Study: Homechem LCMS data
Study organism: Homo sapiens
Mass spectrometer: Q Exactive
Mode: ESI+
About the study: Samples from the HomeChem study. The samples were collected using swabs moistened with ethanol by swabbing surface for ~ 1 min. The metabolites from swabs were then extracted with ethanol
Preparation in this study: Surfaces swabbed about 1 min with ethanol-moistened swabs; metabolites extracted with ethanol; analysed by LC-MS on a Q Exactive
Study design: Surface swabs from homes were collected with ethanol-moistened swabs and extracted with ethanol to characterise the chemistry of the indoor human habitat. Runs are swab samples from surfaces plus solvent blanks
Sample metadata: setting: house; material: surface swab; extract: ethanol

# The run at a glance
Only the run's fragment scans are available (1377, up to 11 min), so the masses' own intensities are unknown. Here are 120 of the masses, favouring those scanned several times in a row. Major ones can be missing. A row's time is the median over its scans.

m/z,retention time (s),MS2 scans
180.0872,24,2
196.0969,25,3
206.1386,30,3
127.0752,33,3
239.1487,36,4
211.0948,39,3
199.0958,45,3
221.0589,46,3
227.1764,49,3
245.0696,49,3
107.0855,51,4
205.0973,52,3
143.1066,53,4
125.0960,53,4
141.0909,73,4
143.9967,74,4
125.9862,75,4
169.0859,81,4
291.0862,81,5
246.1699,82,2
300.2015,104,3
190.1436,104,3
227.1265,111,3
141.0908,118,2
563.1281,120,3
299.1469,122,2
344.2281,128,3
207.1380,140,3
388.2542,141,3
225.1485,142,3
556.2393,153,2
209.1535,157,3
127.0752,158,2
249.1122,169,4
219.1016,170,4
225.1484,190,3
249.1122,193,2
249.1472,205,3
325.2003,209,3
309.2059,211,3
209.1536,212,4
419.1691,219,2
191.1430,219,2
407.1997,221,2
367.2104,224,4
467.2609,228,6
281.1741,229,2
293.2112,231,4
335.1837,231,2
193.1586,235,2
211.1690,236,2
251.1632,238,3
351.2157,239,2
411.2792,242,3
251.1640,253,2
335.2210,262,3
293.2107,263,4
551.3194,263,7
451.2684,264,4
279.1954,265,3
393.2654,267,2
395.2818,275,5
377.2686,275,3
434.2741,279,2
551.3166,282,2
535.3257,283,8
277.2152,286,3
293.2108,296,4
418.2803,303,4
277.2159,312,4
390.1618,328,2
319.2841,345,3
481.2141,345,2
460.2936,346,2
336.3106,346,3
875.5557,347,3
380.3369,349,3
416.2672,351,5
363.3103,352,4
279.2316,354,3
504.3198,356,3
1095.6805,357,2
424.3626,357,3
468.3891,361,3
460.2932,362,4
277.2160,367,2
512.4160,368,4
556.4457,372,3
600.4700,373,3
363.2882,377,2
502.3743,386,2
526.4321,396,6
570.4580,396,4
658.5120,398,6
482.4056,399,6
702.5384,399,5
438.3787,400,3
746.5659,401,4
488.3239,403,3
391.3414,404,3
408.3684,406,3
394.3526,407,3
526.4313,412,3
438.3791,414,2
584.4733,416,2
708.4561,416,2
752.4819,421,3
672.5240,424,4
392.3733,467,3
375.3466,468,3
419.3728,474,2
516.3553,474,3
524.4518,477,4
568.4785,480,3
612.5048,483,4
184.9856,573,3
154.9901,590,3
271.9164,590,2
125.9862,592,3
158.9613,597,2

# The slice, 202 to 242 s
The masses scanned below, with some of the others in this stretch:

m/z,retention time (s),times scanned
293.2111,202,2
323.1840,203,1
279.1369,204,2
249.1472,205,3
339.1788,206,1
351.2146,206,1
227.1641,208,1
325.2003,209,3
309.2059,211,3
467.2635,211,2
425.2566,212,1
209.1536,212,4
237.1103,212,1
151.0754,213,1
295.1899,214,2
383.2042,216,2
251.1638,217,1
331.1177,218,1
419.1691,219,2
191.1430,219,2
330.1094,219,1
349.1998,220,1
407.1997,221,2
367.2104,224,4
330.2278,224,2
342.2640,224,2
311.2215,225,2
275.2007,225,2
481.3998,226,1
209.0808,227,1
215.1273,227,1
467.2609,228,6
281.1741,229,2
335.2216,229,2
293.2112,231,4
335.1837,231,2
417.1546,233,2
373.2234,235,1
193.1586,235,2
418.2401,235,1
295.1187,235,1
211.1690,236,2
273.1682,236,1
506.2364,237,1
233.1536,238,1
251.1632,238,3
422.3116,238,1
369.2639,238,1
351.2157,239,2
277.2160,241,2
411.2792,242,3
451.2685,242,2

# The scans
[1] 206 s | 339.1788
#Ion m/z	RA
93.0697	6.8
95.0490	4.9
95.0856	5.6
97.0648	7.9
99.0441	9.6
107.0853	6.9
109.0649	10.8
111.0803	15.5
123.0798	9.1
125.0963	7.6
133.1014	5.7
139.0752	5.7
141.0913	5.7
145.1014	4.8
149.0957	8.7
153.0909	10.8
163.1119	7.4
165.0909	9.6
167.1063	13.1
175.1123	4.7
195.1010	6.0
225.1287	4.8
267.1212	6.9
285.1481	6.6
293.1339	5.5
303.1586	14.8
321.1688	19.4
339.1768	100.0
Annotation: Neutral losses: H2O to 321.1688, 2 H2O to 303.1586, 3 H2O to 285.1481. Ranked ion formulas (unconfirmed): C18H27O6+, score 0.86. If C18H27O6+: assigned product ions: 321.1688 C18H25O5+, 303.1586 C18H23O4+, 285.1481 C18H21O3+, 195.1010 C11H15O3+, 175.1123 C12H15O+, 167.1063 C10H15O2+, 165.0909 C10H13O2+, 163.1119 C11H15O+, 153.0909 C9H13O2+, 149.0957 C10H13O+, 145.1014 C11H13+, 141.0913 C8H13O2+, 139.0752 C8H11O2+, 133.1014 C10H13+, 125.0963 C8H13O+, 123.0798 C8H11O+, 111.0803 C7H11O+, 109.0649 C7H9O+, 107.0853 C8H11+, 99.0441 C5H7O2+, 97.0648 C6H9O+, 95.0856 C7H11+, 95.0490 C6H7O+, 93.0697 C7H9+.

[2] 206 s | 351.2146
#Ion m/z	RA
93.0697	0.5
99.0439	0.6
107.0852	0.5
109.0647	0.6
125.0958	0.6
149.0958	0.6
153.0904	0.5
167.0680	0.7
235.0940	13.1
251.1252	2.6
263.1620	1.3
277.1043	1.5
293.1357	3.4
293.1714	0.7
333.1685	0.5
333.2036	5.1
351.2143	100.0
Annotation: C18H32NaO5+; most likely C18H32O5 as [M+Na]+. No structure assigned. (p = 0.75).
Assigned peaks:
351.2143 C18H32NaO5+ (precursor)
333.2036 C18H30NaO4+ (loss of H2O)
293.1714 C15H26NaO4+ (loss of C3H6O)
293.1357 C14H22NaO5+ (loss of C4H10)
263.1620 C14H24NaO3+ (loss of C4H8O2)
251.1252 C12H20NaO4+
235.0940 C11H16NaO4+
167.0680 C7H12NaO3+
149.0958 C10H13O+
125.0958 C8H13O+
109.0647 C7H9O+
107.0852 C8H11+
99.0439 C5H7O2+

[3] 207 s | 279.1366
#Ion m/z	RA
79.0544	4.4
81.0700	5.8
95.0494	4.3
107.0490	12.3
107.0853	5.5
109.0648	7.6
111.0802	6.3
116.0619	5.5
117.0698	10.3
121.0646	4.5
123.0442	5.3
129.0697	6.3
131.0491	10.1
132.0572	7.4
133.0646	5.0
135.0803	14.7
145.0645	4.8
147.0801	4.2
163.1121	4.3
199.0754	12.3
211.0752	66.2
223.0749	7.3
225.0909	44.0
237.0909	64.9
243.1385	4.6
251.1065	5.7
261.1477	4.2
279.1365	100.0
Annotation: C19H19O2+; most likely C19H18O2 as [M+H]+. No structure assigned. (p = 0.79).
Possible structures (probability):
Oc1ccc2cc1Oc1ccc(cc1)CCC=CC=CC2 as [M+H]+, p=0.26
Oc1ccc2cc1Oc1ccc(cc1)CCC=CC(O)CC2 as [M+H-H2O]+, p=0.04
something else, p=0.70
Assigned peaks:
279.1365 C19H19O2+ (precursor)
251.1065 C17H15O2+ (loss of C2H4)
237.0909 C16H13O2+ (loss of C3H6)
225.0909 C15H13O2+ (loss of C4H6)
223.0749 C15H11O2+ (loss of C4H8)
211.0752 C14H11O2+ (loss of C5H8)
199.0754 C13H11O2+ (loss of C6H8)
163.1121 C11H15O+
147.0801 C10H11O+
145.0645 C10H9O+
135.0803 C9H11O+
133.0646 C9H9O+
132.0572 C9H8O+•
131.0491 C9H7O+
129.0697 C10H9+
123.0442 C7H7O2+
121.0646 C8H9O+
117.0698 C9H9+
111.0802 C7H11O+
109.0648 C7H9O+
107.0853 C8H11+
107.0490 C7H7O+
95.0494 C6H7O+
81.0700 C6H9+
79.0544 C6H7+

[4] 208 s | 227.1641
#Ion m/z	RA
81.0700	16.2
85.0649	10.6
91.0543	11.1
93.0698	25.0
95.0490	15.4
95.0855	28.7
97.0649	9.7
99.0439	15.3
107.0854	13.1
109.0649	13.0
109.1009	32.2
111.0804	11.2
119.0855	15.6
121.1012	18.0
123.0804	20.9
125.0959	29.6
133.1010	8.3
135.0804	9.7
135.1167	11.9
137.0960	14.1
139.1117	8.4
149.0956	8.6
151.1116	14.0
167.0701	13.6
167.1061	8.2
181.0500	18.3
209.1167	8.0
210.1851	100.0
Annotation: C13H23O3+; most likely C13H22O3 as [M+H]+. No structure assigned. (p = 0.97).
Assigned peaks:
167.1061 C10H15O2+ (loss of C3H8O)
151.1116 C10H15O+ (loss of C3H8O2)
149.0956 C10H13O+
139.1117 C9H15O+ (loss of C4H8O2)
137.0960 C9H13O+ (loss of C4H10O2)
135.1167 C10H15+ (loss of C3H8O3)
133.1010 C10H13+
125.0959 C8H13O+
123.0804 C8H11O+
121.1012 C9H13+
119.0855 C9H11+
111.0804 C7H11O+
109.1009 C8H13+
109.0649 C7H9O+
107.0854 C8H11+
99.0439 C5H7O2+
97.0649 C6H9O+
95.0855 C7H11+
95.0490 C6H7O+
93.0698 C7H9+
91.0543 C7H7+
85.0649 C5H9O+
81.0700 C6H9+

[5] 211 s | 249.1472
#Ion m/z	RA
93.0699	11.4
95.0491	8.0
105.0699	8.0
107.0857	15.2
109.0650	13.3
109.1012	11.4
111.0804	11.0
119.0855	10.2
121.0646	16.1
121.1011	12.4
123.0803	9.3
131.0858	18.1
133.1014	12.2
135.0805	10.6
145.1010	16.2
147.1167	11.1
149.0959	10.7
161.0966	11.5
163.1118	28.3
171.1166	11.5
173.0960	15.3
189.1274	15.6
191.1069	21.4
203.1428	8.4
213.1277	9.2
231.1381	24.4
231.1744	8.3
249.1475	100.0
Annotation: Neutral losses: CH2O2 to 203.1428. Small ions: 171.1166 C13H15+, 163.1118 C11H15O+, 149.0959 C10H13O+, 147.1167 C11H15+, 145.1010 C11H13+, 135.0805 C9H11O+, 133.1014 C10H13+, 131.0858 C10H11+, 123.0803 C8H11O+, 121.1011 C9H13+, 121.0646 C8H9O+, 119.0855 C9H11+, 111.0804 C7H11O+, 109.1012 C8H13+, 109.0650 C7H9O+, 107.0857 C8H11+, 105.0699 C8H9+, 95.0491 C6H7O+, 93.0699 C7H9+.

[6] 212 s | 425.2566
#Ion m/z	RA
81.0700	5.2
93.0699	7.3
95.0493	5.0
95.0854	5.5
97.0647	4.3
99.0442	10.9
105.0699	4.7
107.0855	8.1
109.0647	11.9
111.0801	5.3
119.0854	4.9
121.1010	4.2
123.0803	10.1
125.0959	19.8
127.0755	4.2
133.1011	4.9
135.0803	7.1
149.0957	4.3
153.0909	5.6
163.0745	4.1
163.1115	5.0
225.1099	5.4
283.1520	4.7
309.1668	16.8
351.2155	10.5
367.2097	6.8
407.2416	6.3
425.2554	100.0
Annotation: Small ions: 163.1115 C11H15O+, 149.0957 C10H13O+, 135.0803 C9H11O+, 133.1011 C10H13+, 127.0755 C7H11O2+, 125.0959 C8H13O+, 123.0803 C8H11O+, 121.1010 C9H13+, 119.0854 C9H11+, 111.0801 C7H11O+, 109.0647 C7H9O+, 107.0855 C8H11+, 105.0699 C8H9+, 99.0442 C5H7O2+, 97.0647 C6H9O+, 95.0854 C7H11+, 95.0493 C6H7O+, 93.0699 C7H9+, 81.0700 C6H9+.

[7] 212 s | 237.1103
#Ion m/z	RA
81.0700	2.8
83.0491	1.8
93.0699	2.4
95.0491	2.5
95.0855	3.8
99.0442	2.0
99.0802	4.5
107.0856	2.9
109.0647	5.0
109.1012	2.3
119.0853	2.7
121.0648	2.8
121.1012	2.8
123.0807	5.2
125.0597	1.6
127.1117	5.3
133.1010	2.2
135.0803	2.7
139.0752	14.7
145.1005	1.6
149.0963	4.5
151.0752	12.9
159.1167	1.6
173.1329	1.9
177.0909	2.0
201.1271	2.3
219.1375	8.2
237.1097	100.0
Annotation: Tentative composition C11H18NaO4+. This spectrum alone may not be enough to confirm it. (p = 0.62).
Assigned peaks:
237.1097 C11H18NaO4+ (precursor)
177.0909 C11H13O2+
151.0752 C9H11O2+
149.0963 C10H13O+
145.1005 C11H13+
139.0752 C8H11O2+ (loss of C3H7NaO2)
135.0803 C9H11O+
133.1010 C10H13+
127.1117 C8H15O+
125.0597 C7H9O2+
123.0807 C8H11O+
121.1012 C9H13+
121.0648 C8H9O+
119.0853 C9H11+
109.1012 C8H13+
109.0647 C7H9O+
107.0856 C8H11+
99.0802 C6H11O+
99.0442 C5H7O2+
95.0855 C7H11+
95.0491 C6H7O+
93.0699 C7H9+
83.0491 C5H7O+
81.0700 C6H9+

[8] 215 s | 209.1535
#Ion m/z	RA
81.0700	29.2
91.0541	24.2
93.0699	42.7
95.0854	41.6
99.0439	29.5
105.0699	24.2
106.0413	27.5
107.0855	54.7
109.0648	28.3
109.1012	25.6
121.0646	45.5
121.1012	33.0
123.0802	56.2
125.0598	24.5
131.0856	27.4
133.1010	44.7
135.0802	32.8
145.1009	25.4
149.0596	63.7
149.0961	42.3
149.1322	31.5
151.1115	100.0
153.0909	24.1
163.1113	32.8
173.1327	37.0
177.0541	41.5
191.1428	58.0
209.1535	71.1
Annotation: Elutes with scan 4, and the two masses fit one molecule, C13H22O3, as [M+H]+ there and [M+H-H2O]+ here. That would make the ion C13H21O2+.
Possible structures for C13H20O2 [M+H]+ (probability):
CC(=O)C=CC12OC1(C)CCCC2(C)C, p=0.10
3,3,5-trimethyl-4-[(E)-3-oxobut-1-enyl]cyclohexan-1-one, CC(=O)C=CC1C(C)CC(=O)CC1(C)C, p=0.06
something else, p=0.84
Assigned peaks:
209.1535 C13H21O2+ (precursor)
191.1428 C13H19O+ (loss of H2O)
173.1327 C13H17+ (loss of 2 H2O)
163.1113 C11H15O+ (loss of C2H6O)
153.0909 C9H13O2+ (loss of C4H8)
151.1115 C10H15O+ (loss of C3H6O)
149.1322 C11H17+ (loss of C2H4O2)
149.0961 C10H13O+ (loss of C3H8O)
145.1009 C11H13+
135.0802 C9H11O+ (loss of C4H10O)
133.1010 C10H13+ (loss of C3H8O2)
131.0856 C10H11+
125.0598 C7H9O2+ (loss of C6H12)
123.0802 C8H11O+ (loss of C5H10O)
121.1012 C9H13+ (loss of C4H8O2)
121.0646 C8H9O+ (loss of C5H12O)
109.1012 C8H13+
109.0648 C7H9O+
107.0855 C8H11+
106.0413 C7H6O+•
105.0699 C8H9+
99.0439 C5H7O2+
95.0854 C7H11+
93.0699 C7H9+
91.0541 C7H7+
81.0700 C6H9+

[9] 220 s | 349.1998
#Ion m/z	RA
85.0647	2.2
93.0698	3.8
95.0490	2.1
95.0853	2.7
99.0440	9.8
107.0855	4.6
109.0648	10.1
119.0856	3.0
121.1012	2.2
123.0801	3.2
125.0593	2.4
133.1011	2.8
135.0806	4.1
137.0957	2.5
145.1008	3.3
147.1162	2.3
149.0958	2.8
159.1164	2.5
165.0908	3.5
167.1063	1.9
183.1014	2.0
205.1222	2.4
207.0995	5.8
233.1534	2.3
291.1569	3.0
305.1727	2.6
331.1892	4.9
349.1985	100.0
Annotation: Neutral losses: H2O to 331.1892. Small ions: 159.1164 C12H15+, 149.0958 C10H13O+, 145.1008 C11H13+, 137.0957 C9H13O+, 135.0806 C9H11O+, 133.1011 C10H13+, 125.0593 C7H9O2+, 123.0801 C8H11O+, 121.1012 C9H13+, 119.0856 C9H11+, 109.0648 C7H9O+, 107.0855 C8H11+, 99.0440 C5H7O2+, 95.0853 C7H11+, 95.0490 C6H7O+, 93.0698 C7H9+, 85.0647 C5H9O+.

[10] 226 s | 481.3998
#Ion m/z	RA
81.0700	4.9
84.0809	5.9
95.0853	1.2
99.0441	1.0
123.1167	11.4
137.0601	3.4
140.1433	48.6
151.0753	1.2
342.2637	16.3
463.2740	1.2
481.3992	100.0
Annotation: Likely Bis(2,2,6,6-tetramethyl-4-piperidyl)sebacate, CC1(C)CC(OC(=O)CCCCCCCCC(=O)OC2CC(C)(C)NC(C)(C)C2)CC(C)(C)N1 (C28H52N2O4, [M+H]+). (p = 0.80).
Possible structures for C28H52N2O4 [M+H]+ (probability):
Bis(2,2,6,6-tetramethyl-4-piperidyl)sebacate, CC1(C)CC(OC(=O)CCCCCCCCC(=O)OC2CC(C)(C)NC(C)(C)C2)CC(C)(C)N1, p=0.80
something else, p=0.20
Assigned peaks:
481.3992 C28H53N2O4+ (precursor)
342.2637 C19H36NO4+ from *OC(=O)CCCCCCCCC(=O)OC1CC(C)(C)NC(C)(C)C1
140.1433 C9H18N+ from *C1CC(C)(C)NC(C)(C)C1
137.0601 C8H9O2+
123.1167 C9H15+
84.0809 C5H10N+ tetrahydropyridinium (piperidine type)
81.0700 C6H9+

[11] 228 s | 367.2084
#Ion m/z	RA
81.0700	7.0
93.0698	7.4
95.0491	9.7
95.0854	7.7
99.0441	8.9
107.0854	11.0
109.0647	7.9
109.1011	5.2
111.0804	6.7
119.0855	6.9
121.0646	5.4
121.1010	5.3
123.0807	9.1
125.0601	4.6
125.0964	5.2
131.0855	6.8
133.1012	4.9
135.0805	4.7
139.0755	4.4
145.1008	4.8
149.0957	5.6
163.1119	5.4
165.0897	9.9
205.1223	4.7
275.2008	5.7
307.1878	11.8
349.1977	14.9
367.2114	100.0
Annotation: Neutral losses: H2O to 349.1977, C2H4O2 to 307.1878. Small ions: 163.1119 C11H15O+, 149.0957 C10H13O+, 145.1008 C11H13+, 139.0755 C8H11O2+, 135.0805 C9H11O+, 133.1012 C10H13+, 131.0855 C10H11+, 125.0964 C8H13O+, 125.0601 C7H9O2+, 123.0807 C8H11O+, 121.1010 C9H13+, 121.0646 C8H9O+, 119.0855 C9H11+, 111.0804 C7H11O+, 109.1011 C8H13+, 109.0647 C7H9O+, 107.0854 C8H11+, 99.0441 C5H7O2+, 95.0854 C7H11+, 95.0491 C6H7O+, 93.0698 C7H9+, 81.0700 C6H9+. Ranked ion formulas (unconfirmed): C18H32NaO6+, score 0.12.

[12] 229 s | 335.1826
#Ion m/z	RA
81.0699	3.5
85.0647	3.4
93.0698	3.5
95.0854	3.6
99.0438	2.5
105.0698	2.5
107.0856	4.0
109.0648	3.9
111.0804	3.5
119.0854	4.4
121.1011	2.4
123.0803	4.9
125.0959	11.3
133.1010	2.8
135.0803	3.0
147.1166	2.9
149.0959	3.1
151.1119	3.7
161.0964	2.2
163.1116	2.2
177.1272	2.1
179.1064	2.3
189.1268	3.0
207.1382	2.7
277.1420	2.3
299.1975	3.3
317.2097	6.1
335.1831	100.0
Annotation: C17H28NaO5+; most likely C17H28O5 as [M+Na]+. No structure assigned. (p = 0.79).
Assigned peaks:
335.1831 C17H28NaO5+ (precursor)
207.1382 C13H19O2+
189.1268 C13H17O+
179.1064 C11H15O2+
177.1272 C12H17O+
163.1116 C11H15O+
161.0964 C11H13O+
151.1119 C10H15O+
149.0959 C10H13O+
147.1166 C11H15+
135.0803 C9H11O+
133.1010 C10H13+
125.0959 C8H13O+
123.0803 C8H11O+
121.1011 C9H13+
119.0854 C9H11+
111.0804 C7H11O+
109.0648 C7H9O+
107.0856 C8H11+
105.0698 C8H9+
99.0438 C5H7O2+
95.0854 C7H11+
93.0698 C7H9+
85.0647 C5H9O+
81.0699 C6H9+

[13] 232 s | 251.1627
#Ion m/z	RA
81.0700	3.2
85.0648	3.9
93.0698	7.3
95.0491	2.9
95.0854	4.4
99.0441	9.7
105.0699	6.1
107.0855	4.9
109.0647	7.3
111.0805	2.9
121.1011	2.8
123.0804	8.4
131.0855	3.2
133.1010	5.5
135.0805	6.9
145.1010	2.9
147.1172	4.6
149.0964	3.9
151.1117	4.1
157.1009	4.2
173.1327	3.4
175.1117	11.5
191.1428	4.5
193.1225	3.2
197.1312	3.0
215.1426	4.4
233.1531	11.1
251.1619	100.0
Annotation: Neutral losses: H2O to 233.1531, 2 H2O to 215.1426, 3 H2O to 197.1312. Small ions: 173.1327 C13H17+, 151.1117 C10H15O+, 149.0964 C10H13O+, 147.1172 C11H15+, 145.1010 C11H13+, 135.0805 C9H11O+, 133.1010 C10H13+, 131.0855 C10H11+, 123.0804 C8H11O+, 121.1011 C9H13+, 111.0805 C7H11O+, 109.0647 C7H9O+, 107.0855 C8H11+, 105.0699 C8H9+, 99.0441 C5H7O2+, 95.0854 C7H11+, 95.0491 C6H7O+, 93.0698 C7H9+, 85.0648 C5H9O+, 81.0700 C6H9+.

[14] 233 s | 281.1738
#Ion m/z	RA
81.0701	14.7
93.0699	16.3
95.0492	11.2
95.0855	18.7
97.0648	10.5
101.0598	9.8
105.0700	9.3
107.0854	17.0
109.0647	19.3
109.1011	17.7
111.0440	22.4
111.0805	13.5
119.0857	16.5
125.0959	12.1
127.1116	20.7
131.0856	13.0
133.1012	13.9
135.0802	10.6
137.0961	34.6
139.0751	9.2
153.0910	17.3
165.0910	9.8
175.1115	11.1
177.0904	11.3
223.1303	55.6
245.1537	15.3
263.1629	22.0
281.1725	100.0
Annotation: Neutral losses: H2O to 263.1629, 2 H2O to 245.1537. Small ions: 165.0910 C10H13O2+, 137.0961 C9H13O+, 135.0802 C9H11O+, 133.1012 C10H13+, 131.0856 C10H11+, 127.1116 C8H15O+, 125.0959 C8H13O+, 119.0857 C9H11+, 111.0805 C7H11O+, 111.0440 C6H7O2+, 109.1011 C8H13+, 109.0647 C7H9O+, 107.0854 C8H11+, 105.0700 C8H9+, 101.0598 C5H9O2+, 97.0648 C6H9O+, 95.0855 C7H11+, 95.0492 C6H7O+, 93.0699 C7H9+, 81.0701 C6H9+.

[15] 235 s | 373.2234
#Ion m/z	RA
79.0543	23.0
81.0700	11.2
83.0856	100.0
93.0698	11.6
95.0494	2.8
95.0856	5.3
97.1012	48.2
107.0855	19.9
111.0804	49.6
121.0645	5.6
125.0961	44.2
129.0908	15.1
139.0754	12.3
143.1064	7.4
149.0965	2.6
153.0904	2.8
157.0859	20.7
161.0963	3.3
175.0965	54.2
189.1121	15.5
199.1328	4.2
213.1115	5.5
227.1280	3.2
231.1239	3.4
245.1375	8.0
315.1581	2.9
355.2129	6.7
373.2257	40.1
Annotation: Tentative composition C19H33O7+. This scan alone may not settle the call. (p = 0.75).
Assigned peaks:
373.2257 C19H33O7+ (precursor)
245.1375 C12H21O5+
213.1115 C11H17O4+
199.1328 C11H19O3+
189.1121 C9H17O4+
175.0965 C8H15O4+
157.0859 C8H13O3+
143.1064 C8H15O2+
139.0754 C8H11O2+
129.0908 C7H13O2+
125.0961 C8H13O+
121.0645 C8H9O+
111.0804 C7H11O+
107.0855 C8H11+
97.1012 C7H13+
95.0856 C7H11+
93.0698 C7H9+
83.0856 C6H11+
81.0700 C6H9+
79.0543 C6H7+

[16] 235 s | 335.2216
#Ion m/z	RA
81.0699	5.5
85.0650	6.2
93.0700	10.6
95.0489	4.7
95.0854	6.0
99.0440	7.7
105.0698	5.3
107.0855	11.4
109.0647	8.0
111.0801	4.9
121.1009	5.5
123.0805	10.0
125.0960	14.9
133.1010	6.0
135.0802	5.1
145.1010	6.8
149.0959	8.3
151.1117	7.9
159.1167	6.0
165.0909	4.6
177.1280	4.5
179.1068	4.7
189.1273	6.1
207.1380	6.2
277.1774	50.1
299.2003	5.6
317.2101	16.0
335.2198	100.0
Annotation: The ion is C20H31O4+. This scan alone may not settle the call. (p = 0.98).
Assigned peaks:
335.2198 C20H31O4+ (precursor)
317.2101 C20H29O3+ (loss of H2O)
299.2003 C20H27O2+ (loss of 2 H2O)
207.1380 C13H19O2+
189.1273 C13H17O+
179.1068 C11H15O2+
177.1280 C12H17O+
165.0909 C10H13O2+
159.1167 C12H15+
151.1117 C10H15O+
149.0959 C10H13O+
145.1010 C11H13+
135.0802 C9H11O+
133.1010 C10H13+
125.0960 C8H13O+
123.0805 C8H11O+
121.1009 C9H13+
111.0801 C7H11O+
109.0647 C7H9O+
107.0855 C8H11+
105.0698 C8H9+
99.0440 C5H7O2+
95.0854 C7H11+
95.0489 C6H7O+
93.0700 C7H9+
85.0650 C5H9O+
81.0699 C6H9+

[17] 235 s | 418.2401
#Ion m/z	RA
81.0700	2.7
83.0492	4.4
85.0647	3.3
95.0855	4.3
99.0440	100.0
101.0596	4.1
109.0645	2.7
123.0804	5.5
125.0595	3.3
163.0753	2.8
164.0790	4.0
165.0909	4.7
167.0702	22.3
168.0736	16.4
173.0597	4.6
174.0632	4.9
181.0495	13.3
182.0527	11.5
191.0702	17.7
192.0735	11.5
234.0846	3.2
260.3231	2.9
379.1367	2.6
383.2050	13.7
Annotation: Small ions: 123.0804 C8H11O+, 99.0440 C5H7O2+.

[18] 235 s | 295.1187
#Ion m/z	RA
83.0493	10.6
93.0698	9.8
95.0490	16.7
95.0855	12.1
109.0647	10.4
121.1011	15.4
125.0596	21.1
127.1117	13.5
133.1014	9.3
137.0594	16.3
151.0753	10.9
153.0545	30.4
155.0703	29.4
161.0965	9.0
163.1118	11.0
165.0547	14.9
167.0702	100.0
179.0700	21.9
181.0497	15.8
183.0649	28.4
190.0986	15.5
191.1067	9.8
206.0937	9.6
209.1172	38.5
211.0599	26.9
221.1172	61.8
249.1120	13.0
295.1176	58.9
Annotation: Tentative composition C15H19O6+. (p = 0.79).
Possible structures for C15H18O6 [M+H]+ (probability):
Tutin, C=C(C)C1C2OC(=O)C1C1(O)C3OC3C3(CO3)C1(C)C2O, p=0.12
Corianin, C=C(C)C1C2OC(=O)C1C1(O)C3OC3C3(O)COC2C31C, p=0.04
something else, p=0.84
Assigned peaks:
295.1176 C15H19O6+ (precursor)
249.1120 C14H17O4+ (loss of CH2O2)
221.1172 C13H17O3+ (loss of C2H2O3)
211.0599 C10H11O5+ (loss of C5H8O)
209.1172 C12H17O3+ (loss of C3H2O3)
191.1067 C12H15O2+
190.0986 C12H14O2+•
183.0649 C9H11O4+
181.0497 C9H9O4+
179.0700 C10H11O3+
167.0702 C9H11O3+
165.0547 C9H9O3+
163.1118 C11H15O+
161.0965 C11H13O+
155.0703 C8H11O3+
153.0545 C8H9O3+
151.0753 C9H11O2+
137.0594 C8H9O2+
133.1014 C10H13+
127.1117 C8H15O+
125.0596 C7H9O2+
121.1011 C9H13+
109.0647 C7H9O+
95.0855 C7H11+
95.0490 C6H7O+
93.0698 C7H9+
83.0493 C5H7O+

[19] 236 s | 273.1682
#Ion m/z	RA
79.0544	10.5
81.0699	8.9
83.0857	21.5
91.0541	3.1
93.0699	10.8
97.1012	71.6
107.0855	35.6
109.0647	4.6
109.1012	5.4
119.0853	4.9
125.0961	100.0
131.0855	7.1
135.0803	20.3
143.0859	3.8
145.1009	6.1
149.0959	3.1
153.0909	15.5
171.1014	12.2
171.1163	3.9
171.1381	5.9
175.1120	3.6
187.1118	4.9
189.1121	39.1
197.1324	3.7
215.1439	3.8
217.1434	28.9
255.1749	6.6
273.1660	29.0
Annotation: C14H25O5+; most likely C14H24O5 as [M+H]+. No structure assigned. (p = 0.83).
Assigned peaks:
217.1434 C11H21O4+ (loss of C3H4O)
189.1121 C9H17O4+ (loss of C5H8O)
187.1118 C13H15O+
171.1381 C10H19O2+
171.1014 C9H15O3+
153.0909 C9H13O2+
145.1009 C11H13+
135.0803 C9H11O+
131.0855 C10H11+
125.0961 C8H13O+
119.0853 C9H11+
109.1012 C8H13+
109.0647 C7H9O+
107.0855 C8H11+
97.1012 C7H13+
93.0699 C7H9+
83.0857 C6H11+
81.0699 C6H9+
79.0544 C6H7+

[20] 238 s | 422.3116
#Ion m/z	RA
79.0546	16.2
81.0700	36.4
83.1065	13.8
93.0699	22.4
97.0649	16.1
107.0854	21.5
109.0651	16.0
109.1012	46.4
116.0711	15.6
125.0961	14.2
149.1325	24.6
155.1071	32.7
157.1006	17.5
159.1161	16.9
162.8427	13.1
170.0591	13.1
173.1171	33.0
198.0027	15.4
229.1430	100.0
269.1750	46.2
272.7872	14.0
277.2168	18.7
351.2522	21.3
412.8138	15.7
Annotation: C21H44NO7+; most likely C21H40O7 as [M+NH4]+. No structure assigned. (p = 0.90).
Assigned peaks:
351.2522 C21H35O4+
277.2168 C18H29O2+
229.1430 C12H21O4+
173.1171 C9H17O3+
159.1161 C12H15+
157.1006 C12H13+
155.1071 C9H15O2+
149.1325 C11H17+
125.0961 C8H13O+
109.1012 C8H13+
109.0651 C7H9O+
107.0854 C8H11+
97.0649 C6H9O+
93.0699 C7H9+
81.0700 C6H9+
79.0546 C6H7+

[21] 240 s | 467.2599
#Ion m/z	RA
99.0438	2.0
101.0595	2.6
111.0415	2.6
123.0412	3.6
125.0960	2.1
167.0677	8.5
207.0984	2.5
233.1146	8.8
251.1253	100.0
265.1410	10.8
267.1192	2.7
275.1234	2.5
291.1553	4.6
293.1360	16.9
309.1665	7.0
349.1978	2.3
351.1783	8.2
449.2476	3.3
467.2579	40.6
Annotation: Tentative composition C23H40NaO8+. (p = 0.70).
Assigned peaks:
467.2579 C23H40NaO8+ (precursor)
351.1783 C17H28NaO6+
309.1665 C15H26NaO5+
293.1360 C14H22NaO5+
265.1410 C13H22NaO4+
251.1253 C12H20NaO4+
233.1146 C12H18NaO3+
167.0677 C7H12NaO3+

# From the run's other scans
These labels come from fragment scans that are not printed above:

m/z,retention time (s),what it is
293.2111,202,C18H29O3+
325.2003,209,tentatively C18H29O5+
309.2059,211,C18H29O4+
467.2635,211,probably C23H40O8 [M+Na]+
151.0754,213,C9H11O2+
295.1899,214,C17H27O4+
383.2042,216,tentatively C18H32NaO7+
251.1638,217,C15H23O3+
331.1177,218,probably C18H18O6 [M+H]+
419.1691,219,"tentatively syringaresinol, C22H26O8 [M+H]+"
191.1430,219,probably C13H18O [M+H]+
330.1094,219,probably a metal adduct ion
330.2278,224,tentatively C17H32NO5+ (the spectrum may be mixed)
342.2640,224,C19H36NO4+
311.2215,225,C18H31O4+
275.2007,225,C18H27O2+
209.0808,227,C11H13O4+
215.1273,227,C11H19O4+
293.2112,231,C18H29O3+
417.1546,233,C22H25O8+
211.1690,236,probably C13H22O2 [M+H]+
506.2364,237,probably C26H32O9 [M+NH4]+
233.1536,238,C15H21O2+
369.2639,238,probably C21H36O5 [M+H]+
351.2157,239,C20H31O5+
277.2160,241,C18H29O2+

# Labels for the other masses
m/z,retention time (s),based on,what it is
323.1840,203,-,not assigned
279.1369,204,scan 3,probably C19H18O2 [M+H]+
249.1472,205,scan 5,not assigned
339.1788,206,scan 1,not assigned
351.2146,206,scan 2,probably C18H32O5 [M+Na]+
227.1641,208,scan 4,probably C13H22O3 [M+H]+
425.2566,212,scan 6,not assigned
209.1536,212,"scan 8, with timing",probably [M+H-H2O]+ of the molecule that gives 227.1641 (C13H22O3)
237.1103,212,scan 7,tentatively C11H18NaO4+
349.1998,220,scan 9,not assigned
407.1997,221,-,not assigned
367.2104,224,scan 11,not assigned
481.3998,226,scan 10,"likely Bis(2,2,6,6-tetramethyl-4-piperidyl)sebacate, C28H52N2O4 [M+H]+, usually a lab contaminant"
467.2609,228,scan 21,tentatively C23H40NaO8+
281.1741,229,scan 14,not assigned
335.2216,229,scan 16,probably C20H31O4+
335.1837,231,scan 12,probably C17H28O5 [M+Na]+
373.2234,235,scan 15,tentatively C19H33O7+
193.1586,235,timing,probably [M+H-H2O]+ of the molecule that gives 211.1690 (C13H22O2)
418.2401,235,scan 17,not assigned
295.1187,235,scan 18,tentatively C15H19O6+
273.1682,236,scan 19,probably C14H24O5 [M+H]+
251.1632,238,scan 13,not assigned
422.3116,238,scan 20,probably C21H40O7 [M+NH4]+
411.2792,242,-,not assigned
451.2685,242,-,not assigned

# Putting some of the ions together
- At 208 s, 2 masses probably come from one molecule, C13H22O3: 227.1641 [M+H]+ and 209.1536 [M+H-H2O]+.
- At 236 s, 2 masses probably come from one molecule, C13H22O2: 211.1690 [M+H]+ and 193.1586 [M+H-H2O]+.